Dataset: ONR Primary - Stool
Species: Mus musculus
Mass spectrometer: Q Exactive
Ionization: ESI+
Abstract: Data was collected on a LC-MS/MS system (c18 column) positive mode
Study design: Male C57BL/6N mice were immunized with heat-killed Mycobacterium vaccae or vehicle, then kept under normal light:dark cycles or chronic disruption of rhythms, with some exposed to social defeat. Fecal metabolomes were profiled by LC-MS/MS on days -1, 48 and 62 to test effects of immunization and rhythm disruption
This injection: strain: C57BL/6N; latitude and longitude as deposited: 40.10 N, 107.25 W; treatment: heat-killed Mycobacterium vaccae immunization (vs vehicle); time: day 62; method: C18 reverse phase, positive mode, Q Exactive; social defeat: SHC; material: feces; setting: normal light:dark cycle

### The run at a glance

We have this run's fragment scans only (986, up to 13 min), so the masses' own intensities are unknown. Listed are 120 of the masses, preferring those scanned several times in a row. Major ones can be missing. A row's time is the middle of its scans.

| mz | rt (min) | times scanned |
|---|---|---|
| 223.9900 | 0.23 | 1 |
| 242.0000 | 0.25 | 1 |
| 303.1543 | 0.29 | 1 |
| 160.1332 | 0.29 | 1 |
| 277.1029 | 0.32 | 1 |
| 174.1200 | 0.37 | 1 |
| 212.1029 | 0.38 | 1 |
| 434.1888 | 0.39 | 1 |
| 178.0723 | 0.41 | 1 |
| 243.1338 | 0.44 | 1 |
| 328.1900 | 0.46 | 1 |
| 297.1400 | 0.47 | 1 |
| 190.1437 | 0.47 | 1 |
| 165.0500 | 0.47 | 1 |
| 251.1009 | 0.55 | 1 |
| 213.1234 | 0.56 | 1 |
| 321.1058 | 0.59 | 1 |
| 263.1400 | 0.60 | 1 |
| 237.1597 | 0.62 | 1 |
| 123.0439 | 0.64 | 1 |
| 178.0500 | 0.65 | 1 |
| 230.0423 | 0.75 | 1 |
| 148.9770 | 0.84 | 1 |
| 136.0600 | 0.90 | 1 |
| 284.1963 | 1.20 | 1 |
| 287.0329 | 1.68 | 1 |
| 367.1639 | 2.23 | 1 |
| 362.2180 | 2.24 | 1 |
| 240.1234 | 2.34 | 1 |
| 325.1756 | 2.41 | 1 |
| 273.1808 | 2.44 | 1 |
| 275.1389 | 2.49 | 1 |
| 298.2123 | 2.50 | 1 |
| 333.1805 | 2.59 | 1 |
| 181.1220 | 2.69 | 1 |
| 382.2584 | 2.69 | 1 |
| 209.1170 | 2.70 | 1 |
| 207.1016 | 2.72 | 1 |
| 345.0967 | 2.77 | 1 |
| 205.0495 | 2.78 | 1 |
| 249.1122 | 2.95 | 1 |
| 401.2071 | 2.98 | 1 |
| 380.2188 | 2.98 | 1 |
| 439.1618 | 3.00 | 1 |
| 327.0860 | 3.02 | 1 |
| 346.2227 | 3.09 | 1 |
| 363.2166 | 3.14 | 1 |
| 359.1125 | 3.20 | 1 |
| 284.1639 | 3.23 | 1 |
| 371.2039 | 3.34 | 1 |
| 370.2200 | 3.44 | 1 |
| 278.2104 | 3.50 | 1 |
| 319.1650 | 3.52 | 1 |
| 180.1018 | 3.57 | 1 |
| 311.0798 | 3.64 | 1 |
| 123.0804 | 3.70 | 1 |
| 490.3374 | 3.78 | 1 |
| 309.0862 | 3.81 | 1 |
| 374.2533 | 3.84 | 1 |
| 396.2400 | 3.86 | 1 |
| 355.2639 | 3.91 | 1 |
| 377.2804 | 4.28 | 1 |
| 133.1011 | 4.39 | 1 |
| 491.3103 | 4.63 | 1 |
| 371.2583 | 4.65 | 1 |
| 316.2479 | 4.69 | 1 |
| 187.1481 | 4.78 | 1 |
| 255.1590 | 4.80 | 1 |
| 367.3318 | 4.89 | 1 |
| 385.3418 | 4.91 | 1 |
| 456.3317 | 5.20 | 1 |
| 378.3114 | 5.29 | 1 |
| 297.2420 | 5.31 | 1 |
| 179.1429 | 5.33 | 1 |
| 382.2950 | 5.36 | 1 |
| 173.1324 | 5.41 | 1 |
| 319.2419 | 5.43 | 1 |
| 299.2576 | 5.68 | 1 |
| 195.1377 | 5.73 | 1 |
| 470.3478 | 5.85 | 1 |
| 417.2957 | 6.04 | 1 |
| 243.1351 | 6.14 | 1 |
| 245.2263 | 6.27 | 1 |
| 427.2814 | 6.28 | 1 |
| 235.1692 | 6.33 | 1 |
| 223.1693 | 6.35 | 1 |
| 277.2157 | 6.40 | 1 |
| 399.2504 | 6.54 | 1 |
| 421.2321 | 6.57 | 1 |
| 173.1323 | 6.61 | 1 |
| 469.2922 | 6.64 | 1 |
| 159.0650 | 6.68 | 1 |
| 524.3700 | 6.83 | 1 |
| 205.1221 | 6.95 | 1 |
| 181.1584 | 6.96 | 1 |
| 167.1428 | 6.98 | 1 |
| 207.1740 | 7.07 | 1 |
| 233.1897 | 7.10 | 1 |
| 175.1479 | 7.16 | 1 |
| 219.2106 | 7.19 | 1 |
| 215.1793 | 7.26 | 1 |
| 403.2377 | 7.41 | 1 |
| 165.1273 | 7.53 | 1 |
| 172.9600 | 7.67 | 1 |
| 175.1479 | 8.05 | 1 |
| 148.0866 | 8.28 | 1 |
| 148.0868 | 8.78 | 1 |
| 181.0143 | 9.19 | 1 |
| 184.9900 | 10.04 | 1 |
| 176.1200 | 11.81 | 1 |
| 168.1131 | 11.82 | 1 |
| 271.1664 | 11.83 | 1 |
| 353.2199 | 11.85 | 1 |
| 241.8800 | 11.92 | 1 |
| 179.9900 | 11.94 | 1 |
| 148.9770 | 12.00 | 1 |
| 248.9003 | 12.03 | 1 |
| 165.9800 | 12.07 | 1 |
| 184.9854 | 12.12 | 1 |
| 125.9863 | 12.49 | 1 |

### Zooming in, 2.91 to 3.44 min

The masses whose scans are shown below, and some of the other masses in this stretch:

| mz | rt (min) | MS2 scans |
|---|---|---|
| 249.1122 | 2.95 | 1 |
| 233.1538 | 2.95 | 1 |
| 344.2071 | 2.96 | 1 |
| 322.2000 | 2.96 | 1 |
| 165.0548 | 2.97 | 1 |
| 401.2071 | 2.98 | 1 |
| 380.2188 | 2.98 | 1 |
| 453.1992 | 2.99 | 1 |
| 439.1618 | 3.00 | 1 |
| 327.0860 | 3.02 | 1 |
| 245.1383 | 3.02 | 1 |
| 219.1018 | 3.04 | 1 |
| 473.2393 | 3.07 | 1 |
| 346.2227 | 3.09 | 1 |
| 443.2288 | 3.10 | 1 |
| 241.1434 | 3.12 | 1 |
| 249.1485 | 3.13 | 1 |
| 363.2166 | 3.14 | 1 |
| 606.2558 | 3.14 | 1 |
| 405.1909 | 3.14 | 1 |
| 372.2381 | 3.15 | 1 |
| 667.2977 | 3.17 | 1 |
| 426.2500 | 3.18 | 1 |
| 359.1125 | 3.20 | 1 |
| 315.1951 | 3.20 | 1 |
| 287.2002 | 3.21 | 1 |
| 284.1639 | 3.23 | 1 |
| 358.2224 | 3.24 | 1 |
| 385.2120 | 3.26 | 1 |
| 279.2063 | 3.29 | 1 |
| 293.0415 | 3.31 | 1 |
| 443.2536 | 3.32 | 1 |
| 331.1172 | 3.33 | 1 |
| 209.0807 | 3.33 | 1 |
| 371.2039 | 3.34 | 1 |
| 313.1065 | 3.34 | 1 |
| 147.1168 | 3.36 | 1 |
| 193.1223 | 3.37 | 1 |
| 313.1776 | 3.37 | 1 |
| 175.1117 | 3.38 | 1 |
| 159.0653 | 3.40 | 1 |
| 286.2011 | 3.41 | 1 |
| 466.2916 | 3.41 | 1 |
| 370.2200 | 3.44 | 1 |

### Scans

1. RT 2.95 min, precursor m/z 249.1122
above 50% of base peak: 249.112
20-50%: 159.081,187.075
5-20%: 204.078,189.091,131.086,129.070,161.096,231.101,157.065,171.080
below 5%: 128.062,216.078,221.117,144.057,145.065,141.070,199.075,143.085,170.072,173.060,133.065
Ion formula C14H17O4+; adduct and structure open. (p = 1.00).
Assigned peaks: 249.112: C14H17O4+ precursor; 231.101: C14H15O3+ loss of H2O; 221.117: C13H17O3+ loss of CO; 216.078: C13H12O3+•; 204.078: C12H12O3+•; 199.075: C13H11O2+; 189.091: C12H13O2+ loss of C2H4O2; 187.075: C12H11O2+ loss of C2H6O2; 173.060: C11H9O2+ loss of C3H8O2; 171.080: C12H11O+ loss of C2H6O3; 170.072: C12H10O+•; 161.096: C11H13O+ loss of C3H4O3; 159.081: C11H11O+ loss of C3H6O3; 157.065: C11H9O+ loss of C3H8O3; 145.065: C10H9O+; 144.057: C10H8O+•; 143.085: C11H11+; 141.070: C11H9+; 133.065: C9H9O+; 131.086: C10H11+; 129.070: C10H9+; 128.062: C10H8+•

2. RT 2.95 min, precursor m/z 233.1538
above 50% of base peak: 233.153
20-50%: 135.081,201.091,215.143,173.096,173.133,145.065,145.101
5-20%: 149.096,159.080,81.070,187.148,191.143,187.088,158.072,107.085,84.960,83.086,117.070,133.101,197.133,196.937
Ion formula C15H21O2+; adduct and structure open. (p = 0.99).
Assigned peaks: 233.153: C15H21O2+ precursor; 215.143: C15H19O+ loss of H2O; 197.133: C15H17+ loss of 2 H2O; 191.143: C13H19O+ loss of C2H2O; 187.148: C14H19+ loss of CH2O2; 173.133: C13H17+ loss of C2H4O2; 173.096: C12H13O+ loss of C3H8O; 159.080: C11H11O+ loss of C4H10O; 158.072: C11H10O+•; 149.096: C10H13O+ loss of C5H8O; 145.101: C11H13+ loss of C4H8O2; 145.065: C10H9O+ loss of C5H12O; 135.081: C9H11O+ loss of C6H10O; 133.101: C10H13+; 117.070: C9H9+; 107.085: C8H11+; 83.086: C6H11+; 81.070: C6H9+

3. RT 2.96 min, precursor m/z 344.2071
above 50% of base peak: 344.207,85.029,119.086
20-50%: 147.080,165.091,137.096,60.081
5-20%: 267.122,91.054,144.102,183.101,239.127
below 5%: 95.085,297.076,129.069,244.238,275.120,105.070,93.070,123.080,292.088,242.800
[M+H]+ of CAR 10:2;O2, C17H29NO6 (rule-based lipid annotation).
Assigned peaks: 344.207: C17H30NO6+ precursor; 267.122: C14H19O5+; 239.127: C13H19O4+; 183.101: C10H15O3+; 165.091: C10H13O2+; 147.080: C10H11O+; 144.102: C7H14NO2+; 137.096: C9H13O+; 119.086: C9H11+; 95.085: C7H11+; 91.054: C7H7+; 85.029: C4H5O2+; 60.081: C3H10N+

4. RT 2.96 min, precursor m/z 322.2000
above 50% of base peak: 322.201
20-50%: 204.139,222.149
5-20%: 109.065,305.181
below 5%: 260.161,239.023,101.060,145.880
Low-mass fragments fit 109.065 C7H9O+, 101.060 C5H9O2+. Tentative formulas, best first: C18H28NO4+ 0.32.

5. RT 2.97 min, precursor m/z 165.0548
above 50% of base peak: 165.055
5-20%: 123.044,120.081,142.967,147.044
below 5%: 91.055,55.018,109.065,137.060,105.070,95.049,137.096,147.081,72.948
Losses from the precursor: H2O to 147.044, CO to 137.060, C2H2O to 123.044, C2H2O3 to 91.055. Low-mass fragments fit 123.044 C7H7O2+, 109.065 C7H9O+, 105.070 C8H9+, 95.049 C6H7O+, 91.055 C7H7+, 55.018 C3H3O+. Often a marker: 91.055 (benzyl or tropylium); isomers are possible.

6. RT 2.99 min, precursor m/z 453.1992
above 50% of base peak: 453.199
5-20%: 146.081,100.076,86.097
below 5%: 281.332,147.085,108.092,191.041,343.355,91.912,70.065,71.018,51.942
Ion C23H30N2NaO6+, likely [M+Na]+ of C23H30N2O6; structure open. (p = 0.91). Class: Phenols. This ion alone may not settle the call.
Assigned peaks: 453.199: C23H30N2NaO6+ precursor; 146.081: C6H12NO3+; 100.076: C5H10NO+; 86.097: C5H12N+; 70.065: C4H8N+

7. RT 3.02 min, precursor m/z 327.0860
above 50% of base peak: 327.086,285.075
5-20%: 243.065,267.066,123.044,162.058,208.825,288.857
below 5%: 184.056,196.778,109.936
Ion formula C18H15O6+; adduct and structure open. (p = 0.99).
Assigned peaks: 327.086: C18H15O6+ precursor; 285.075: C16H13O5+ loss of C2H2O; 267.066: C16H11O4+ loss of C2H4O2; 243.065: C14H11O4+ loss of C4H4O2; 123.044: C7H7O2+

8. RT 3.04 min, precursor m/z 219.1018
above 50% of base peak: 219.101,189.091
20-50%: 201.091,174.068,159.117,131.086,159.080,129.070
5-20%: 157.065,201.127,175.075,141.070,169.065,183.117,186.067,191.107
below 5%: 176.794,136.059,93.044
Ion formula C13H15O3+; adduct and structure open. (p = 1.00).
Assigned peaks: 219.101: C13H15O3+ precursor; 201.091: C13H13O2+ loss of H2O; 191.107: C12H15O2+ loss of CO; 189.091: C12H13O2+ loss of CH2O; 175.075: C11H11O2+ loss of C2H4O; 174.068: C11H10O2+•; 169.065: C12H9O+; 159.080: C11H11O+ loss of C2H4O2; 157.065: C11H9O+ loss of C2H6O2; 141.070: C11H9+ loss of C2H6O3; 131.086: C10H11+ loss of C3H4O3; 129.070: C10H9+ loss of C3H6O3

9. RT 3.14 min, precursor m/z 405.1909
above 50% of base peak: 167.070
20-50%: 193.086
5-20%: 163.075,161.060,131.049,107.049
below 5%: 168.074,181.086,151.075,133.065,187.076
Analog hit: Hexahydrocurcumin | COc1cc(CCC(=O)CC(O)CCc2ccc(O)c(OC)c2)ccc1O | [M+H]+ | delta +30.0106 | +CH2O. Ion C22H29O7+, neutral C22H28O7. The scaffold is a hypothesis.
Assigned peaks: 193.086: C11H13O3+; 167.070: C9H11O3+; 163.075: C10H11O2+; 161.060: C10H9O2+; 131.049: C9H7O+

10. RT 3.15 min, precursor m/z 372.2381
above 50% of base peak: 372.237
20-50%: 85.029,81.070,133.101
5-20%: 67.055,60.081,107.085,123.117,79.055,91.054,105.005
CAR 12:2;O2, C19H33NO6, [M+H]+; acylcarnitine by its class-specific fragments.
Assigned peaks: 372.237: C19H34NO6+ precursor; 133.101: C10H13+; 123.117: C9H15+; 107.085: C8H11+; 91.054: C7H7+; 85.029: C4H5O2+; 81.070: C6H9+; 79.055: C6H7+; 67.055: C5H7+; 60.081: C3H10N+

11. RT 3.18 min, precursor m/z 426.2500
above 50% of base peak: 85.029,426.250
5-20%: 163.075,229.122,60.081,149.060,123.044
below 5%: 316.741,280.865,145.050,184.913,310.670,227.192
Ion C22H36NO7+, likely [M+H]+ of C22H35NO7; structure open. (p = 0.72). Class: Fatty Acyls.
Assigned peaks: 426.250: C22H36NO7+ precursor; 229.122: C15H17O2+; 163.075: C10H11O2+; 149.060: C9H9O2+; 145.050: C6H9O4+; 123.044: C7H7O2+; 85.029: C4H5O2+; 60.081: C3H10N+
Chance of each structure for C22H35NO7 [M+H]+: C[N+](C)(C)CC(CC(=O)[O-])OC(=O)CC(O)CCCCCCc1ccc(O)c(O)c1 (in silico), p=14%; other, p=86%

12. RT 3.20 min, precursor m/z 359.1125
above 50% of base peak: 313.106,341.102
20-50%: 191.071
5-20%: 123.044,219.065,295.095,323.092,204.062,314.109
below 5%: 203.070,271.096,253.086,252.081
Ion formula C19H19O7+; adduct and structure open. (p = 1.00).
Assigned peaks: 341.102: C19H17O6+ loss of H2O; 323.092: C19H15O5+ loss of 2 H2O; 313.106: C18H17O5+ loss of CH2O2; 271.096: C16H15O4+ loss of C3H4O3; 253.086: C16H13O3+; 219.065: C12H11O4+; 203.070: C12H11O3+; 191.071: C11H11O3+; 123.044: C7H7O2+

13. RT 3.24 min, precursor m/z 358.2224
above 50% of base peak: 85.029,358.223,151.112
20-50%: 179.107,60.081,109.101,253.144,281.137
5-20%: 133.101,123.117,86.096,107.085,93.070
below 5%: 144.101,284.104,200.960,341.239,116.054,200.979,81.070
Fragments are those of a acylcarnitine. Mass fits CAR 11:2;O2, C18H31NO6, as [M+H]+.
Assigned peaks: 358.223: C18H32NO6+ precursor; 253.144: C14H21O4+; 179.107: C11H15O2+; 151.112: C10H15O+; 144.101: C7H14NO2+; 133.101: C10H13+; 123.117: C9H15+; 109.101: C8H13+; 107.085: C8H11+; 93.070: C7H9+; 86.096: C5H12N+; 85.029: C4H5O2+; 60.081: C3H10N+

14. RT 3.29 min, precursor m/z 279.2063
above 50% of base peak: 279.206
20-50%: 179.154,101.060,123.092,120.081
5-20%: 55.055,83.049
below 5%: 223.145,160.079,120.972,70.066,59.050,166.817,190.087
Best ion formula, uncertain: C16H27N2O2+. (p = 0.87).
Assigned peaks: 279.206: C16H27N2O2+ precursor; 179.154: C11H19N2+; 123.092: C7H11N2+; 120.081: C8H10N+; 101.060: C5H9O2+; 83.049: C5H7O+; 70.066: C4H8N+; 59.050: C3H7O+; 55.055: C4H7+

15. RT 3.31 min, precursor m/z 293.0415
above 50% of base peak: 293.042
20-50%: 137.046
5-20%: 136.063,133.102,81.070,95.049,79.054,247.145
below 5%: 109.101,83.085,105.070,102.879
Ion formula C15H10NaO5+; adduct and structure open. This ion alone may not settle the call.

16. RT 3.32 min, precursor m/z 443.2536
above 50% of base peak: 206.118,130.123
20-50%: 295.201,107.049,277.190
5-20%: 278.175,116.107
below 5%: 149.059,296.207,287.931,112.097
Ion C25H35N2O5+, likely [M+H]+ of C25H34N2O5; structure open. (p = 0.81).
Assigned peaks: 295.201: C16H27N2O3+; 278.175: C16H24NO3+; 206.118: C12H16NO2+; 149.059: C9H9O2+; 130.123: C7H16NO+; 116.107: C6H14NO+; 107.049: C7H7O+
Chance of each structure for C25H34N2O5 [M+H]+: O=C(CCc1ccc(O)cc1)NCCCN(CCCCO)C(=O)CCc1ccc(O)cc1 (in silico), p=18%; other, p=82%

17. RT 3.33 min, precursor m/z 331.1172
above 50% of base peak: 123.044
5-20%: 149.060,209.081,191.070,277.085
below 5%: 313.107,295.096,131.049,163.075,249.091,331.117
[M+H]+ of C18H18O6; a weak lead is 3,4-bis[(3,4-dihydroxyphenyl)methyl]oxolan-2-one, O=C1OCC(Cc2ccc(O)c(O)c2)C1Cc1ccc(O)c(O)c1 or something close to it. (p = 0.52). Class: Furanoid lignans.
Assigned peaks: 331.117: C18H19O6+ precursor; 313.107: C18H17O5+ loss of H2O; 295.096: C18H15O4+ loss of 2 H2O; 277.085: C18H13O3+ loss of 3 H2O; 249.091: C17H13O2+; 209.081: C11H13O4+; 191.070: C11H11O3+; 163.075: C10H11O2+; 149.060: C9H9O2+; 131.049: C9H7O+; 123.044: C7H7O2+
Chance of each structure for C18H18O6 [M+H]+: 3,4-bis[(3,4-dihydroxyphenyl)methyl]oxolan-2-one, O=C1OCC(Cc2ccc(O)c(O)c2)C1Cc1ccc(O)c(O)c1, p=44%; 4,4-bis[(3,4-dihydroxyphenyl)methyl]oxolan-2-one, O=C1CC(Cc2ccc(O)c(O)c2)(Cc2ccc(O)c(O)c2)CO1, p=6%; other, p=50%

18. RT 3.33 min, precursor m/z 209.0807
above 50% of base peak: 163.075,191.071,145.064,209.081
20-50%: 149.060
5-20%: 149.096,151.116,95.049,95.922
Ion formula C11H13O4+; adduct and structure open. (p = 1.00). Class: Benzopyrans.
Assigned peaks: 209.081: C11H13O4+ precursor; 191.071: C11H11O3+ loss of H2O; 163.075: C10H11O2+ loss of CH2O2; 149.060: C9H9O2+ loss of C2H4O2; 145.064: C10H9O+ loss of CH2O2 + H2O; 95.049: C6H7O+

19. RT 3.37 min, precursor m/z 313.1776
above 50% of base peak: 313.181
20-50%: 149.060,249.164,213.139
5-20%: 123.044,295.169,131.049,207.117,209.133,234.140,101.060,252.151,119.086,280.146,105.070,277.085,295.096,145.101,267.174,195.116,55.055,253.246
Low-mass fragments fit 145.101 C11H13+, 123.044 C7H7O2+, 119.086 C9H11+, 105.070 C8H9+, 101.060 C5H9O2+, 55.055 C4H7+.

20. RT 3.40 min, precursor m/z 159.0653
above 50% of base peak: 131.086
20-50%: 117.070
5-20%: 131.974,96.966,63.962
Best ion formula, uncertain: C7H11O4+. This scan alone may not settle the call.

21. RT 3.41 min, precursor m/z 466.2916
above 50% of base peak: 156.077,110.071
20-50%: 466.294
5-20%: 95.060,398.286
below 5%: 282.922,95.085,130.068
Best ion formula, uncertain: C24H40N3O6+. (p = 0.64). Class: Carboxylic acids and derivatives.
Assigned peaks: 466.294: C24H40N3O6+ precursor; 156.077: C6H10N3O2+; 110.071: C5H8N3+; 95.085: C7H11+; 95.060: C5H7N2+

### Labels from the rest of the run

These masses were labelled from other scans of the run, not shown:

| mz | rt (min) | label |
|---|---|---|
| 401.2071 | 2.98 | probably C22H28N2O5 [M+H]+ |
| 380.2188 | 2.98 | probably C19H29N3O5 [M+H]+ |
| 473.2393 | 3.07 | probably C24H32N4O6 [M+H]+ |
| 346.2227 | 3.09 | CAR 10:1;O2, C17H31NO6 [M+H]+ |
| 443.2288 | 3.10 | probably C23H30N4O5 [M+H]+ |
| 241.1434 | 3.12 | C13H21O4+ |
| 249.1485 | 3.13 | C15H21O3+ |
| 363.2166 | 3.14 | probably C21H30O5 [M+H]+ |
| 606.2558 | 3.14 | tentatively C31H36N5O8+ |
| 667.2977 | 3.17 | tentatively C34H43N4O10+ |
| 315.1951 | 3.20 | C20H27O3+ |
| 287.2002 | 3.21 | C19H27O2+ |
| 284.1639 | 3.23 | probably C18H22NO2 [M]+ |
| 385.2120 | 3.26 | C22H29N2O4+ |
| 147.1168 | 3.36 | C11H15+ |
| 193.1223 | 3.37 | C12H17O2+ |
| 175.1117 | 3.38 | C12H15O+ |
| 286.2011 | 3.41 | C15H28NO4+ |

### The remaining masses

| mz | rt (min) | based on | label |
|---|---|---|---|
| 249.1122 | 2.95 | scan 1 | C14H17O4+ |
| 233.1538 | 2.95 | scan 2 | C15H21O2+ |
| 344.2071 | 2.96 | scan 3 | CAR 10:2;O2, C17H29NO6 [M+H]+ |
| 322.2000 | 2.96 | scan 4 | unknown |
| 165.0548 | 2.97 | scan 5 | unknown |
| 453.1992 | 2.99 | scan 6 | probably C23H30N2O6 [M+Na]+ |
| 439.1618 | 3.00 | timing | probably [M+K]+ of the molecule that gives 401.2071 (C22H28N2O5) |
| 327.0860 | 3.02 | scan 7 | C18H15O6+ |
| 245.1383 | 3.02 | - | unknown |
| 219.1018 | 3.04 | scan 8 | C13H15O3+ |
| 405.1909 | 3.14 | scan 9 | probably C22H28O7 [M+H]+ |
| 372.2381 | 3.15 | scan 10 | CAR 12:2;O2, C19H33NO6 [M+H]+ |
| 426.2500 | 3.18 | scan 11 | probably C22H35NO7 [M+H]+ |
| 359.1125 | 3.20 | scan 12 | C19H19O7+ |
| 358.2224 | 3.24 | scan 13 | CAR 11:2;O2, C18H31NO6 [M+H]+ |
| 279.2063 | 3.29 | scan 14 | tentatively C16H27N2O2+ |
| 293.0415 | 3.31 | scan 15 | probably C15H10NaO5+ |
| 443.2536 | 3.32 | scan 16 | probably C25H34N2O5 [M+H]+ |
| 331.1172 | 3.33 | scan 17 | tentatively 3,4-bis[(3,4-dihydroxyphenyl)methyl]oxolan-2-one or an isomer, C18H18O6 [M+H]+ |
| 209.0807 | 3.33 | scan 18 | C11H13O4+ |
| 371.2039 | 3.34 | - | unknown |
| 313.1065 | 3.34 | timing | probably [M+H-H2O]+ of the molecule that gives 331.1172 (C18H18O6) |
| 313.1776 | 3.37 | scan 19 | unknown |
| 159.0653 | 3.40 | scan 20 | tentatively C7H11O4+ |
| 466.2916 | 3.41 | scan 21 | tentatively C24H40N3O6+ |
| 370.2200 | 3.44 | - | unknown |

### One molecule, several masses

- At 2.98 min, 2 masses probably come from one molecule, C22H28N2O5: 401.2071 [M+H]+ and 439.1618 [M+K]+.
- At 3.33 min, 2 masses probably come from one molecule, tentatively 3,4-bis[(3,4-dihydroxyphenyl)methyl]oxolan-2-one or an isomer (C18H18O6): 331.1172 [M+H]+ and 313.1065 [M+H-H2O]+.